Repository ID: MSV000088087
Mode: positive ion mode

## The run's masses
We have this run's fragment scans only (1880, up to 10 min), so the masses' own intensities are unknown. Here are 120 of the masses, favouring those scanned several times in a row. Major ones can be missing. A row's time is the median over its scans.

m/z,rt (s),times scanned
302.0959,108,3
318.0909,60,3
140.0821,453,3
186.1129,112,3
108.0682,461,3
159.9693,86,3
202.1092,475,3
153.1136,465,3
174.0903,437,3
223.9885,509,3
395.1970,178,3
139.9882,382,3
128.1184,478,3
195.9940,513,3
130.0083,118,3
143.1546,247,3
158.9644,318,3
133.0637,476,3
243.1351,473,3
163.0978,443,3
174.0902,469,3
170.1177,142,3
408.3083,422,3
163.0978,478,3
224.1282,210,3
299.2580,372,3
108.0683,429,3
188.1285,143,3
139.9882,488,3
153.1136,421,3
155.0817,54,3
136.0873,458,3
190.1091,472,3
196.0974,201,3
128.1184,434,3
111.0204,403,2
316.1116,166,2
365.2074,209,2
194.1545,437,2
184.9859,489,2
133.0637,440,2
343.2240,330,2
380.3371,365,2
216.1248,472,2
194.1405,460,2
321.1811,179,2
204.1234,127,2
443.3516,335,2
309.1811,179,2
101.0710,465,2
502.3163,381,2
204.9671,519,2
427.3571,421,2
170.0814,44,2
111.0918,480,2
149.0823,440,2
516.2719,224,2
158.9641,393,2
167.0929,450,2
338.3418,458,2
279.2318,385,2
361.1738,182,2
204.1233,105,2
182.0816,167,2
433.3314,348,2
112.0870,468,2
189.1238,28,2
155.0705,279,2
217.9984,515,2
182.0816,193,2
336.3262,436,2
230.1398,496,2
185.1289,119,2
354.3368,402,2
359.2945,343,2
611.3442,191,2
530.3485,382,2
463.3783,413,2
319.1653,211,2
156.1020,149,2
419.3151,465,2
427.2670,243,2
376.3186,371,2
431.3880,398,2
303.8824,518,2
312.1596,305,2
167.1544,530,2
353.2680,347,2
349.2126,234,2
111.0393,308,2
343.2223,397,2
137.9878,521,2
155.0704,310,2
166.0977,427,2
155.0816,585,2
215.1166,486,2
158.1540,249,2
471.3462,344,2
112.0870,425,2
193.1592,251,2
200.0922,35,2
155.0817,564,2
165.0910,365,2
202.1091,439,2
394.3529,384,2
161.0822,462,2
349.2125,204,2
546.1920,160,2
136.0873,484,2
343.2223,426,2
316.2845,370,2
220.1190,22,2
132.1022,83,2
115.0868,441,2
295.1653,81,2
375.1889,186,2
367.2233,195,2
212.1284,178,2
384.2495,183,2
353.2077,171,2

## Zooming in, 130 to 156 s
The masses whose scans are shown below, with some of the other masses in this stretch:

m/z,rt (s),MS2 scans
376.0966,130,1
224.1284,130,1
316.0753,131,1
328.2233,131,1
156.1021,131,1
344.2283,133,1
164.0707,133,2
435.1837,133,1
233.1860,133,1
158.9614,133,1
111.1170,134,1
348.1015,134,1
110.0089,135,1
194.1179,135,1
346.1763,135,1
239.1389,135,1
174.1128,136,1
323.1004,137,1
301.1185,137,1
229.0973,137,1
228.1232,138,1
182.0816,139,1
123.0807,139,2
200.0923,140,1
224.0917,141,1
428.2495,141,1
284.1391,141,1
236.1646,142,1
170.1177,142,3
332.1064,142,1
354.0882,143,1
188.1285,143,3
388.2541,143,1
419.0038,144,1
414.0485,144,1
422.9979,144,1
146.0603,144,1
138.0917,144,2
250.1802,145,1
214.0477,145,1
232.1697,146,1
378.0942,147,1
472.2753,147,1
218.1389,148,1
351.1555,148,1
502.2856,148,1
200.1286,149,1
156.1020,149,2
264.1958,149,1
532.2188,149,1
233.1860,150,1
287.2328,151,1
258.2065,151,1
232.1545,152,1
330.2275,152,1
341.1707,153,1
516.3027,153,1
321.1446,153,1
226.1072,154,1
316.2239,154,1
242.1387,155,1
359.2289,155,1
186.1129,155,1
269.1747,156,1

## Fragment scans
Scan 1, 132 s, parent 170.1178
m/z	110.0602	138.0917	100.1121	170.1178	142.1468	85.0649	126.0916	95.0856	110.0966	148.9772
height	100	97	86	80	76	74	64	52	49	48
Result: Ion C9H16NO2+, likely [M+H]+ of C9H15NO2; structure open. Estimated probability 0.80.
Assigned peaks:
85.0649 C5H9O+
95.0856 C7H11+
100.1121 C6H14N+
110.0602 C6H8NO+
110.0966 C7H12N+
126.0916 C7H12NO+
138.0917 C8H12NO+
170.1178 precursor

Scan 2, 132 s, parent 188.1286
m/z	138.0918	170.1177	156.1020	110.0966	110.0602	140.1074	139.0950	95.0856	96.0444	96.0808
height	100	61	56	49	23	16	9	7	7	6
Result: Composition C9H18NO3+; not identified further. Estimated probability 1.00.
Assigned peaks:
95.0856 C7H11+
96.0444 C5H6NO+
96.0808 C6H10N+
110.0602 C6H8NO+
110.0966 C7H12N+
138.0918 C8H12NO+
140.1074 C8H14NO+
156.1020 C8H14NO2+
170.1177 C9H16NO2+

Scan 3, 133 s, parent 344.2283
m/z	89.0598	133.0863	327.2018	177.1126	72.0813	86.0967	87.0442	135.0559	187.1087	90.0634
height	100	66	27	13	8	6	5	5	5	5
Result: [M+NH4]+ of C14H30O8: heptaethylene glycol, OCCOCCOCCOCCOCCOCCOCCO. Estimated probability 0.94. Class: Organooxygen compounds.
Assigned peaks:
87.0442 C4H7O2+
89.0598 C4H9O2+
133.0863 C6H13O3+
177.1126 C8H17O4+
327.2018 C14H31O8+
Candidates for C14H30O8 [M+NH4]+, with the chance of each:
heptaethylene glycol, OCCOCCOCCOCCOCCOCCOCCO: 94%
none of these: 6%

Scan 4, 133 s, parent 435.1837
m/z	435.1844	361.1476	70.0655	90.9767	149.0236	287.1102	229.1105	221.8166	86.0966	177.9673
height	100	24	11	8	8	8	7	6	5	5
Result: Small ions: 86.0966 C5H12N+, 70.0655 C4H8N+. Possible markers: 86.0966 (leucine or isoleucine immonium), 70.0655 (proline immonium).

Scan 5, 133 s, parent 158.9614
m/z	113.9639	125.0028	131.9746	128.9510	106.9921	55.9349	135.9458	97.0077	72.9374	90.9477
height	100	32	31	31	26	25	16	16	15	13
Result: Likely salt cluster ion. Estimated probability 0.80.

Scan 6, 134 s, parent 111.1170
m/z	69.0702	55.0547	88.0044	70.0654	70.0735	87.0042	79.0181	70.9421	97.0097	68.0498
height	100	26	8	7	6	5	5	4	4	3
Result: Composition C8H15+; not identified further. Estimated probability 0.99.
Assigned peaks:
55.0547 C4H7+
69.0702 C5H9+

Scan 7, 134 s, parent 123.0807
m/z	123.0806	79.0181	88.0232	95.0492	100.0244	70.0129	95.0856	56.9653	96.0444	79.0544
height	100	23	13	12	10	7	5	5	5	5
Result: Ion C8H11O+, likely [M+H]+ of C8H10O; structure open. Estimated probability 0.83.
Assigned peaks:
79.0181 C5H3O+
79.0544 C6H7+
95.0492 C6H7O+
95.0856 C7H11+
123.0806 precursor
Candidates for C8H10O [M+H]+, with the chance of each:
1-Phenylethanol, CC(O)c1ccccc1: 12%
2-Phenylethanol, OCCc1ccccc1: 5%
2-Methylbenzyl alcohol, Cc1ccccc1CO: 5%
none of these: 78%

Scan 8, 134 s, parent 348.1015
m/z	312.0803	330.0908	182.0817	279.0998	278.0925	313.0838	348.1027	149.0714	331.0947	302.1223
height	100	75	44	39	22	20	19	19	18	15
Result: Ion C16H18N3O4S+, likely [M+H]+ of C16H17N3O4S; structure open. Estimated probability 0.96.
Assigned peaks:
149.0714 C8H9N2O+
182.0817 C9H12NO3+
278.0925 C16H12N3O2+
279.0998 C16H13N3O2+•
312.0803 C16H14N3O2S+
330.0908 C16H16N3O3S+
348.1027 precursor

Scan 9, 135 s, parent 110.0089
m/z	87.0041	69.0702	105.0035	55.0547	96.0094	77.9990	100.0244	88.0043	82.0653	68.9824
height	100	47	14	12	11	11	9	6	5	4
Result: Likely magnesium adduct ion: MgC3H4NO2+. This scan alone may not settle the call. Estimated probability 0.92.

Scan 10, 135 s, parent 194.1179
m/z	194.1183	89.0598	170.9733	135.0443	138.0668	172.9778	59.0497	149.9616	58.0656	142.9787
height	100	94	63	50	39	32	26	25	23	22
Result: Tentative composition C11H16NO2+. This scan alone may not settle the call.

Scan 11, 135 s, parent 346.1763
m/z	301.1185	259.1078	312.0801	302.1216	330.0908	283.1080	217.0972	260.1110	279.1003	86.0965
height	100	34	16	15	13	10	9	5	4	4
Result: Tentative composition C18H24N3O4+. Estimated probability 0.79.
Assigned peaks:
86.0965 C5H12N+
217.0972 C12H13N2O2+
259.1078 C14H15N2O3+
283.1080 C16H15N2O3+
301.1185 C16H17N2O4+

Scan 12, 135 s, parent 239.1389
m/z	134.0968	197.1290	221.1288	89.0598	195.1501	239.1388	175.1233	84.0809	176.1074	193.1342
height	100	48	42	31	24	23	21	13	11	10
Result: Ion C12H19N2O3+, likely [M+H]+ of C12H18N2O3; structure open. Estimated probability 0.93. Class: Carboxylic acids and derivatives.
Assigned peaks:
84.0809 C5H10N+
134.0968 C9H12N+
175.1233 C11H15N2+
176.1074 C11H14NO+
193.1342 C11H17N2O+
195.1501 C11H19N2O+
197.1290 C10H17N2O2+
221.1288 C12H17N2O2+
239.1388 precursor
Candidates for C12H18N2O3 [M+H]+, with the chance of each:
CC(=O)NC(CCCCn1cccc1)C(=O)O (in silico): 13%
CC(=O)c1cccn1CCCCC(N)C(=O)O (in silico): 6%
none of these: 81%

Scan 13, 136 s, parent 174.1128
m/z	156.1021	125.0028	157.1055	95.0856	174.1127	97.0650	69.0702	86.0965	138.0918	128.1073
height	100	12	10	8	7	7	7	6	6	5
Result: Ion C8H16NO3+, likely [M+H]+ of C8H15NO3; structure open. Estimated probability 0.80.
Assigned peaks:
69.0702 C5H9+
86.0965 C5H12N+
95.0856 C7H11+
97.0650 C6H9O+
128.1073 C7H14NO+
138.0918 C8H12NO+
156.1021 C8H14NO2+
174.1127 precursor
Candidates for C8H15NO3 [M+H]+, with the chance of each:
8-amino-3-oxooctanoic acid, NCCCCCC(=O)CC(=O)O: 10%
none of these: 90%

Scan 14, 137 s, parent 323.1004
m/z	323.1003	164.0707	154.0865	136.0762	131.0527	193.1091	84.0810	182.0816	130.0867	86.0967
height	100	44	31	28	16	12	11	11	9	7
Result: Ion C16H16N2NaO4+, likely [M+Na]+ of C16H16N2O4; structure open. This ion alone may not settle the call. Estimated probability 0.81.
Assigned peaks:
84.0810 C5H10N+
130.0867 C6H12NO2+
136.0762 C8H10NO+
154.0865 C8H12NO2+
164.0707 C9H10NO2+
182.0816 C9H12NO3+
323.1003 precursor

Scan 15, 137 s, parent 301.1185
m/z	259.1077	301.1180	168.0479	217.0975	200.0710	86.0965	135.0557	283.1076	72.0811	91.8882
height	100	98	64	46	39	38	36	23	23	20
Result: Comes out with scan 14, and together they fit one molecule, C16H16N2O4, as [M+Na]+ there and [M+H]+ here. So this ion is probably C16H17N2O4+.
Assigned peaks:
72.0811 C4H10N+
135.0557 C7H7N2O+
200.0710 C12H10NO2+
217.0975 C12H13N2O2+
259.1077 C14H15N2O3+
283.1076 C16H15N2O3+
301.1180 precursor

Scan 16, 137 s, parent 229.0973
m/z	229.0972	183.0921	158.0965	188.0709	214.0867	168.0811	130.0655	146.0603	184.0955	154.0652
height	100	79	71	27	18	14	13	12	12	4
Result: Composition C13H13N2O2+; not identified further. Estimated probability 1.00.
Assigned peaks:
130.0655 C9H8N+
146.0603 C9H8NO+
154.0652 C11H8N+
158.0965 C11H12N+
168.0811 C12H10N+
183.0921 C12H11N2+
188.0709 C11H10NO2+
229.0972 precursor

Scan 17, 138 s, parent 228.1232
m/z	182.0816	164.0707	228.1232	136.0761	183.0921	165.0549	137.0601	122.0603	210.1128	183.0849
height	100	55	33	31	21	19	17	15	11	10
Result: Composition C11H18NO4+; not identified further. Estimated probability 1.00.
Assigned peaks:
122.0603 C7H8NO+
136.0761 C8H10NO+
137.0601 C8H9O2+
164.0707 C9H10NO2+
165.0549 C9H9O3+
182.0816 C9H12NO3+
210.1128 C11H16NO3+
228.1232 precursor

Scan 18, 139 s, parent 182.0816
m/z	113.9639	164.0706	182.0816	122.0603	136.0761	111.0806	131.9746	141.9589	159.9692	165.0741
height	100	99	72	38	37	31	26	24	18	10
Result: Tentative composition C9H12NO3+. Estimated probability 0.68.
Assigned peaks:
111.0806 C7H11O+
122.0603 C7H8NO+
136.0761 C8H10NO+
164.0706 C9H10NO2+
182.0816 precursor

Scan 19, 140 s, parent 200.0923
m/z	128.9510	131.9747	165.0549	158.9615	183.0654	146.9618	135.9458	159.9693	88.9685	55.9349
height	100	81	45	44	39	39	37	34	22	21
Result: Tentative composition C9H14NO4+. Some main peaks are unassigned, so the spectrum may be mixed.

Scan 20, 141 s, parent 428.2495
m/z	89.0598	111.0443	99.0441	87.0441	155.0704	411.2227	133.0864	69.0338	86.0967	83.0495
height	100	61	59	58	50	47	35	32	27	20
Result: Composition C18H38NO10+; not identified further. Estimated probability 0.94.
Assigned peaks:
69.0338 C4H5O+
83.0495 C5H7O+
87.0441 C4H7O2+
89.0598 C4H9O2+
99.0441 C5H7O2+
111.0443 C6H7O2+
133.0864 C6H13O3+
155.0704 C8H11O3+
411.2227 C18H35O10+

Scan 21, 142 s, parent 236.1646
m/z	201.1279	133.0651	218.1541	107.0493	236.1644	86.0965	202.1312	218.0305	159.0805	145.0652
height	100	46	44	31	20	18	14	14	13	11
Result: C14H21NO2, [M+H]+: NCC(c1ccc(O)cc1)C1(O)CCCCC1 or an isomer (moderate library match).
Assigned peaks:
107.0493 C7H7O+
133.0651 C9H9O+
159.0805 C11H11O+
201.1279 C14H17O+
218.1541 C14H20NO+
236.1644 precursor

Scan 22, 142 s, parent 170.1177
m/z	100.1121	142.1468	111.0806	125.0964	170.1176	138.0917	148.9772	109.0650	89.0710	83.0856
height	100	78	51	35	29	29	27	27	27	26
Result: Composition C9H16NO2+; not identified further. Estimated probability 1.00.
Assigned peaks:
83.0856 C6H11+
100.1121 C6H14N+
109.0650 C7H9O+
111.0806 C7H11O+
125.0964 C8H13O+
138.0917 C8H12NO+
170.1176 precursor

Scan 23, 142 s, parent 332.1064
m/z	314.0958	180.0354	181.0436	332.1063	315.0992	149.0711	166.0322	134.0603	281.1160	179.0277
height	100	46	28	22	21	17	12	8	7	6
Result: Ion C16H18N3O3S+, likely [M+H]+ of C16H17N3O3S; structure open. Estimated probability 1.00. Class: Benzimidazoles.
Assigned peaks:
134.0603 C8H8NO+
149.0711 C8H9N2O+
166.0322 C8H8NOS+
179.0277 C8H7N2OS+
180.0354 C8H8N2OS+•
181.0436 C8H9N2OS+
314.0958 C16H16N3O2S+
332.1063 precursor
Candidates for C16H17N3O3S [M+H]+, with the chance of each:
COc1ccc2nc(SCc3[nH]cc(C)c(=O)c3CO)[nH]c2c1 (in silico): 16%
COc1ccc2nc(S(=O)Cc3[nH]cc(C)c(=O)c3C)[nH]c2c1: 5%
none of these: 79%

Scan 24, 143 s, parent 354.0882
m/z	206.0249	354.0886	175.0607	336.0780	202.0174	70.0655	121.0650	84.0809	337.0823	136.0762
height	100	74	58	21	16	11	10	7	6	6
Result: Comes out with scan 23, and the two masses fit one molecule, C16H17N3O3S, as [M+H]+ there and [M+Na]+ here. The ion is then C16H17N3NaO3S+.
Assigned peaks:
70.0655 C4H8N+
84.0809 C5H10N+
121.0650 C8H9O+
136.0762 C8H10NO+
175.0607 C8H10NNaO2+•
202.0174 C8H7N2NaOS+•
336.0780 C16H15N3NaO2S+
354.0886 precursor

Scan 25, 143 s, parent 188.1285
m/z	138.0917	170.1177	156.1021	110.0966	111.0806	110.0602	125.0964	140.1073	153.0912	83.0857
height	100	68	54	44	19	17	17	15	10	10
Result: Ion C9H18NO3+, likely [M+H]+ of C9H17NO3; structure open. Estimated probability 0.97.
Assigned peaks:
83.0857 C6H11+
110.0602 C6H8NO+
110.0966 C7H12N+
111.0806 C7H11O+
125.0964 C8H13O+
138.0917 C8H12NO+
140.1073 C8H14NO+
153.0912 C9H13O2+
156.1021 C8H14NO2+
170.1177 C9H16NO2+

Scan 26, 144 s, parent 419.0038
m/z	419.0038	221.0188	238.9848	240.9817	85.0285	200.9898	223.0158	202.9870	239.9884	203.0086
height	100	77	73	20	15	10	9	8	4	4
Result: Level 3: C12H19Cl3O8 | [M+Na]+ | Sucralose or isomer | OCC1OC(OC2(CCl)OC(CCl)C(O)C2O)C(O)C(O)C1Cl. (Organooxygen compounds).
Assigned peaks:
85.0285 C4H5O2+
203.0086 C6H9ClNaO4+
221.0188 C6H11ClNaO5+
238.9848 C6H10Cl2NaO4+
419.0038 precursor

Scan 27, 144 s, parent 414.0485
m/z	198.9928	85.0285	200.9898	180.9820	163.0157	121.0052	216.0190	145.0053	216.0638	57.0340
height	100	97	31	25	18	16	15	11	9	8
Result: Elutes with scan 26, and the two masses fit one molecule, C12H19Cl3O8, as [M+Na]+ there and [M+NH4]+ here. Likely Sucralose, OCC1OC(OC2(CCl)OC(CCl)C(O)C2O)C(O)C(O)C1Cl or a close isomer (C12H19Cl3O8, [M+NH4]+). Estimated probability 0.88. Class: Organooxygen compounds.
Assigned peaks:
57.0340 C3H5O+
85.0285 C4H5O2+
121.0052 C4H6ClO2+
145.0053 C6H6ClO2+
163.0157 C6H8ClO3+
180.9820 C6H7Cl2O2+
198.9928 C6H9Cl2O3+
216.0190 C6H12Cl2NO3+
216.0638 C6H15ClNO5+
Candidates for C12H19Cl3O8 [M+NH4]+, with the chance of each:
Sucralose, OCC1OC(OC2(CCl)OC(CCl)C(O)C2O)C(O)C(O)C1Cl: 46%
OCC1OC(CCl)(OC2OC(CCl)C(Cl)C(O)C2O)C(O)C1O: 8%
OC1C(CCl)OC(OC2(CCl)OC(CCl)C(O)C2O)C(O)C1O: 6%
OCC1(OC2OC(CCl)C(Cl)C(O)C2O)OC(CCl)C(O)C1O: 5%
none of these: 35%

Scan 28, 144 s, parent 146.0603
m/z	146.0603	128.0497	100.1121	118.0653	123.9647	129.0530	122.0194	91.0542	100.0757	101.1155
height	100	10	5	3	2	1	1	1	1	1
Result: Composition C9H8NO+; not identified further. Estimated probability 0.98.
Assigned peaks:
91.0542 C7H7+
118.0653 C8H8N+
128.0497 C9H6N+
146.0603 precursor

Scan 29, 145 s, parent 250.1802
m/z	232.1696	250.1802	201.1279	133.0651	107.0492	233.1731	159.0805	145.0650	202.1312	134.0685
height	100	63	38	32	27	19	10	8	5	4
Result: Neutral formula C15H23NO2 ([M+H]+); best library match N,O-Didesvenlafaxine, SMILES CNCC(c1ccc(O)cc1)C1(O)CCCCC1. Class: Organic oxygen compounds > Organooxygen compounds.
Assigned peaks:
107.0492 C7H7O+
133.0651 C9H9O+
201.1279 C14H17O+
232.1696 C15H22NO+
250.1802 precursor

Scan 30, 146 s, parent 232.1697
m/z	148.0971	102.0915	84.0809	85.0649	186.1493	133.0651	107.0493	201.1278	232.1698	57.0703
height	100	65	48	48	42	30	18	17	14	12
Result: Tentative composition C15H22NO+. Estimated probability 0.88.
Assigned peaks:
57.0703 C4H9+
84.0809 C5H10N+
85.0649 C5H9O+
102.0915 C5H12NO+
107.0493 C7H7O+
133.0651 C9H9O+
201.1278 C14H17O+
232.1698 precursor

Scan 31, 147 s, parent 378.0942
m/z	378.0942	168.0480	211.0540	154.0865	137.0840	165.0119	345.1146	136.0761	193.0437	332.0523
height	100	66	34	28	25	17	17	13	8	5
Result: Tentative composition C17H20N3O3S2+. Estimated probability 0.66.
Assigned peaks:
136.0761 C8H10NO+
137.0840 C8H11NO+•
154.0865 C8H12NO2+
165.0119 C7H5N2OS+
168.0480 C8H10NOS+
193.0437 C9H9N2OS+
211.0540 C9H11N2O2S+
332.0523 C15H14N3O2S2+
345.1146 C17H19N3O3S+•
378.0942 precursor

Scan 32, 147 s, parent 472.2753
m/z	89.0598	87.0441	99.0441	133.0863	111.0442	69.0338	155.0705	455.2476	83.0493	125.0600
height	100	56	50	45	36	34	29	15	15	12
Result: Composition C20H42NO11+; not identified further. Estimated probability 0.97.
Assigned peaks:
69.0338 C4H5O+
83.0493 C5H7O+
87.0441 C4H7O2+
89.0598 C4H9O2+
99.0441 C5H7O2+
111.0442 C6H7O2+
125.0600 C7H9O2+
133.0863 C6H13O3+
155.0705 C8H11O3+

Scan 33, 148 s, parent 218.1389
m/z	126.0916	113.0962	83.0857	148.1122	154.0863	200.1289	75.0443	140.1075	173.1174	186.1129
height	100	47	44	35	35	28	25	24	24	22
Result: Composition C10H20NO4+; not identified further. Estimated probability 1.00.
Assigned peaks:
75.0443 C3H7O2+
83.0857 C6H11+
113.0962 C7H13O+
126.0916 C7H12NO+
140.1075 C8H14NO+
154.0863 C8H12NO2+
173.1174 C9H17O3+
186.1129 C9H16NO3+
200.1289 C10H18NO3+

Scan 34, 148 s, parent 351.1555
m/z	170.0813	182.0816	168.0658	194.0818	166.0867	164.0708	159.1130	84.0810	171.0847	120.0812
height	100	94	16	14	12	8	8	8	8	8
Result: Formula C17H22N2O6 ([M+H]+), rings plus double bonds: 8. No structure assigned.
Assigned peaks:
84.0810 C5H10N+
120.0812 C8H10N+
159.1130 C7H15N2O2+
164.0708 C9H10NO2+
166.0867 C9H12NO2+
168.0658 C8H10NO3+
170.0813 C8H12NO3+
182.0816 C9H12NO3+
194.0818 C10H12NO3+

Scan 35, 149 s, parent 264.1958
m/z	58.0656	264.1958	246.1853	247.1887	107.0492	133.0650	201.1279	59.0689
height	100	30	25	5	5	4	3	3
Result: Level 2: Desvenlafaxine | C16H25NO2 | [M+H]+ | Oc1ccc(C(CN(C)C)C2(O)CCCCC2)cc1. Class: Organooxygen compounds.
Assigned peaks:
58.0656 C3H8N+ dimethyliminium
107.0492 C7H7O+
133.0650 C9H9O+
201.1279 C14H17O+
246.1853 C16H24NO+
264.1958 precursor

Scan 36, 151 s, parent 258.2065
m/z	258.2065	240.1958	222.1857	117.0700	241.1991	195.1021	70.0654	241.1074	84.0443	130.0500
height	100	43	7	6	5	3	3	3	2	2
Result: Ion C14H28NO3+, likely [M+H]+ of C14H27NO3; structure open. Estimated probability 0.84.
Assigned peaks:
70.0654 C4H8N+
84.0443 C4H6NO+
117.0700 C9H9+
130.0500 C5H8NO3+
222.1857 C14H24NO+
240.1958 C14H26NO2+
258.2065 precursor
Candidates for C14H27NO3 [M+H]+, with the chance of each:
CC1NC(CCCCCCCC(=O)O)CCC1O: 15%
none of these: 85%

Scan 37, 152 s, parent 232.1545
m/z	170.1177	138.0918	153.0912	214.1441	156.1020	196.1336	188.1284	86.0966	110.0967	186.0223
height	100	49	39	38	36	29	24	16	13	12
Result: Composition C11H22NO4+; not identified further. Estimated probability 1.00.
Assigned peaks:
86.0966 C5H12N+
110.0967 C7H12N+
138.0918 C8H12NO+
153.0912 C9H13O2+
156.1020 C8H14NO2+
170.1177 C9H16NO2+
188.1284 C9H18NO3+
196.1336 C11H18NO2+
214.1441 C11H20NO3+

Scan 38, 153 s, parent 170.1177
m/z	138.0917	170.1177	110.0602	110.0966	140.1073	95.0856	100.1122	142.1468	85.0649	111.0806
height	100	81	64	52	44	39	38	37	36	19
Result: Composition C9H16NO2+; not identified further. Possibly formed in the source. Estimated probability 1.00.
Assigned peaks:
85.0649 C5H9O+
95.0856 C7H11+
100.1122 C6H14N+
110.0602 C6H8NO+
110.0966 C7H12N+
111.0806 C7H11O+
138.0917 C8H12NO+
140.1073 C8H14NO+
170.1177 precursor

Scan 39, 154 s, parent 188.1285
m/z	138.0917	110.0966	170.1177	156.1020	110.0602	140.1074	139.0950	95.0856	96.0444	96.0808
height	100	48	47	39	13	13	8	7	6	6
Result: Composition C9H18NO3+; not identified further. Estimated probability 1.00.
Assigned peaks:
95.0856 C7H11+
96.0444 C5H6NO+
96.0808 C6H10N+
110.0602 C6H8NO+
110.0966 C7H12N+
138.0917 C8H12NO+
140.1074 C8H14NO+
156.1020 C8H14NO2+
170.1177 C9H16NO2+

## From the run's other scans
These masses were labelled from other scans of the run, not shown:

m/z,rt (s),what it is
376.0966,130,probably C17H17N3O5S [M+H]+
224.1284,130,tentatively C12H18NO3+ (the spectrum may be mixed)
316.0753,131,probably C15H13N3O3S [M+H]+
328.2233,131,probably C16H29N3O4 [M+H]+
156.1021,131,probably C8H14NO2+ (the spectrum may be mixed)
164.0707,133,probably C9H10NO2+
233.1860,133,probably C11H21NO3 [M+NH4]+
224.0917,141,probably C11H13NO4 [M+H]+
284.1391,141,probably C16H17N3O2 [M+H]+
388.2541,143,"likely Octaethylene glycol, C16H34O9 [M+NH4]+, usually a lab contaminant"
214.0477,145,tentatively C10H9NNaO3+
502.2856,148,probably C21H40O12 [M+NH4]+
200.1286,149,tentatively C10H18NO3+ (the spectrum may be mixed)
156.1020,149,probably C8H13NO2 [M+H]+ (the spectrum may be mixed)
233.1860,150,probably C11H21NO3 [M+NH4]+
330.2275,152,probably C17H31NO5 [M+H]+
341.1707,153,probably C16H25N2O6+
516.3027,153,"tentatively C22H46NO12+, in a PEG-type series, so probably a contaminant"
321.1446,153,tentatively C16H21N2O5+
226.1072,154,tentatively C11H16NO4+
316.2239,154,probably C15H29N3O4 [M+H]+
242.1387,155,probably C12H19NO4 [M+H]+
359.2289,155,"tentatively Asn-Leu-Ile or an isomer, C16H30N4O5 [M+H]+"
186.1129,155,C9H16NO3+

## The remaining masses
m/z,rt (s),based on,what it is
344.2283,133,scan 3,"heptaethylene glycol, C14H30O8 [M+NH4]+, usually a lab contaminant"
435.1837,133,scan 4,unlabelled
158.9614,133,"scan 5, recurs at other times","probably a salt cluster ion (perhaps background, or a peak's tail)"
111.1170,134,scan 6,C8H15+
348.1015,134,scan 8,probably C16H17N3O4S [M+H]+
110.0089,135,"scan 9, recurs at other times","probably a magnesium adduct ion (perhaps background, or a peak's tail)"
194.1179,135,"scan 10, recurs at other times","tentatively C11H16NO2+ (perhaps background, or a peak's tail)"
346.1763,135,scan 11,tentatively C18H24N3O4+
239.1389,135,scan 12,probably C12H18N2O3 [M+H]+
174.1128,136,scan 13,probably C8H15NO3 [M+H]+
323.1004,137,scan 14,probably C16H16N2O4 [M+Na]+
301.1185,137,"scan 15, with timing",probably [M+H]+ of the molecule that gives 323.1004 (C16H16N2O4)
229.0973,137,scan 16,C13H13N2O2+
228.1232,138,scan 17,C11H18NO4+
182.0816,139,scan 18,tentatively C9H12NO3+
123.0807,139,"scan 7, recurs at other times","probably C8H10O [M+H]+ (perhaps background, or a peak's tail)"
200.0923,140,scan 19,tentatively C9H14NO4+ (the spectrum may be mixed)
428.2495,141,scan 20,"C18H38NO10+, in a PEG-type series, so probably a contaminant"
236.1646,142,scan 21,"tentatively NCC(c1ccc(O)cc1)C1(O)CCCCC1 or an isomer, C14H21NO2 [M+H]+"
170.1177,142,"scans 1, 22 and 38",probably C9H15NO2 [M+H]+
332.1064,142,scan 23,probably C16H17N3O3S [M+H]+
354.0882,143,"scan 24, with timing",probably [M+Na]+ of the molecule that gives 332.1064 (C16H17N3O3S)
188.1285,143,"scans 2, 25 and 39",probably C9H17NO3 [M+H]+
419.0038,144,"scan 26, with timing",probably [M+Na]+ of the molecule that gives 414.0485 (likely Sucralose or an isomer)
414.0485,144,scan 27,"likely Sucralose or an isomer, C12H19Cl3O8 [M+NH4]+"
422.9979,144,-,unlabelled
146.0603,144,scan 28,C9H8NO+
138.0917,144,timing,probably [M+H-H2O]+ of the molecule that gives 156.1020 (C8H13NO2)
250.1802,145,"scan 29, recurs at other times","putatively N,O-Didesvenlafaxine, C15H23NO2 [M+H]+ (perhaps background, or a peak's tail)"
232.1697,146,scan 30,tentatively C15H22NO+
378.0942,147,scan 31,tentatively C17H20N3O3S2+
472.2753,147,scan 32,"C20H42NO11+, in a PEG-type series, so probably a contaminant"
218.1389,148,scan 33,C10H20NO4+
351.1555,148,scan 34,probably C17H22N2O6 [M+H]+
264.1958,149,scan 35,"putatively Desvenlafaxine, C16H25NO2 [M+H]+"
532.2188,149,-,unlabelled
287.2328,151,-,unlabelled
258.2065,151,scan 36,probably C14H27NO3 [M+H]+
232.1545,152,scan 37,C11H22NO4+
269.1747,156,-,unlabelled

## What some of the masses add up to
- At 137 s, 2 masses probably come from one molecule, C16H16N2O4: 323.1004 [M+Na]+ and 301.1185 [M+H]+.
- At 142 s, 2 masses probably come from one molecule, C16H17N3O3S: 332.1064 [M+H]+ and 354.0882 [M+Na]+.
- At 144 s, 2 masses probably come from one molecule, likely Sucralose or an isomer (C12H19Cl3O8): 414.0485 [M+NH4]+ and 419.0038 [M+Na]+.
- At 149 s, 2 masses probably come from one molecule, C8H13NO2: 156.1020 [M+H]+ and 138.0917 [M+H-H2O]+.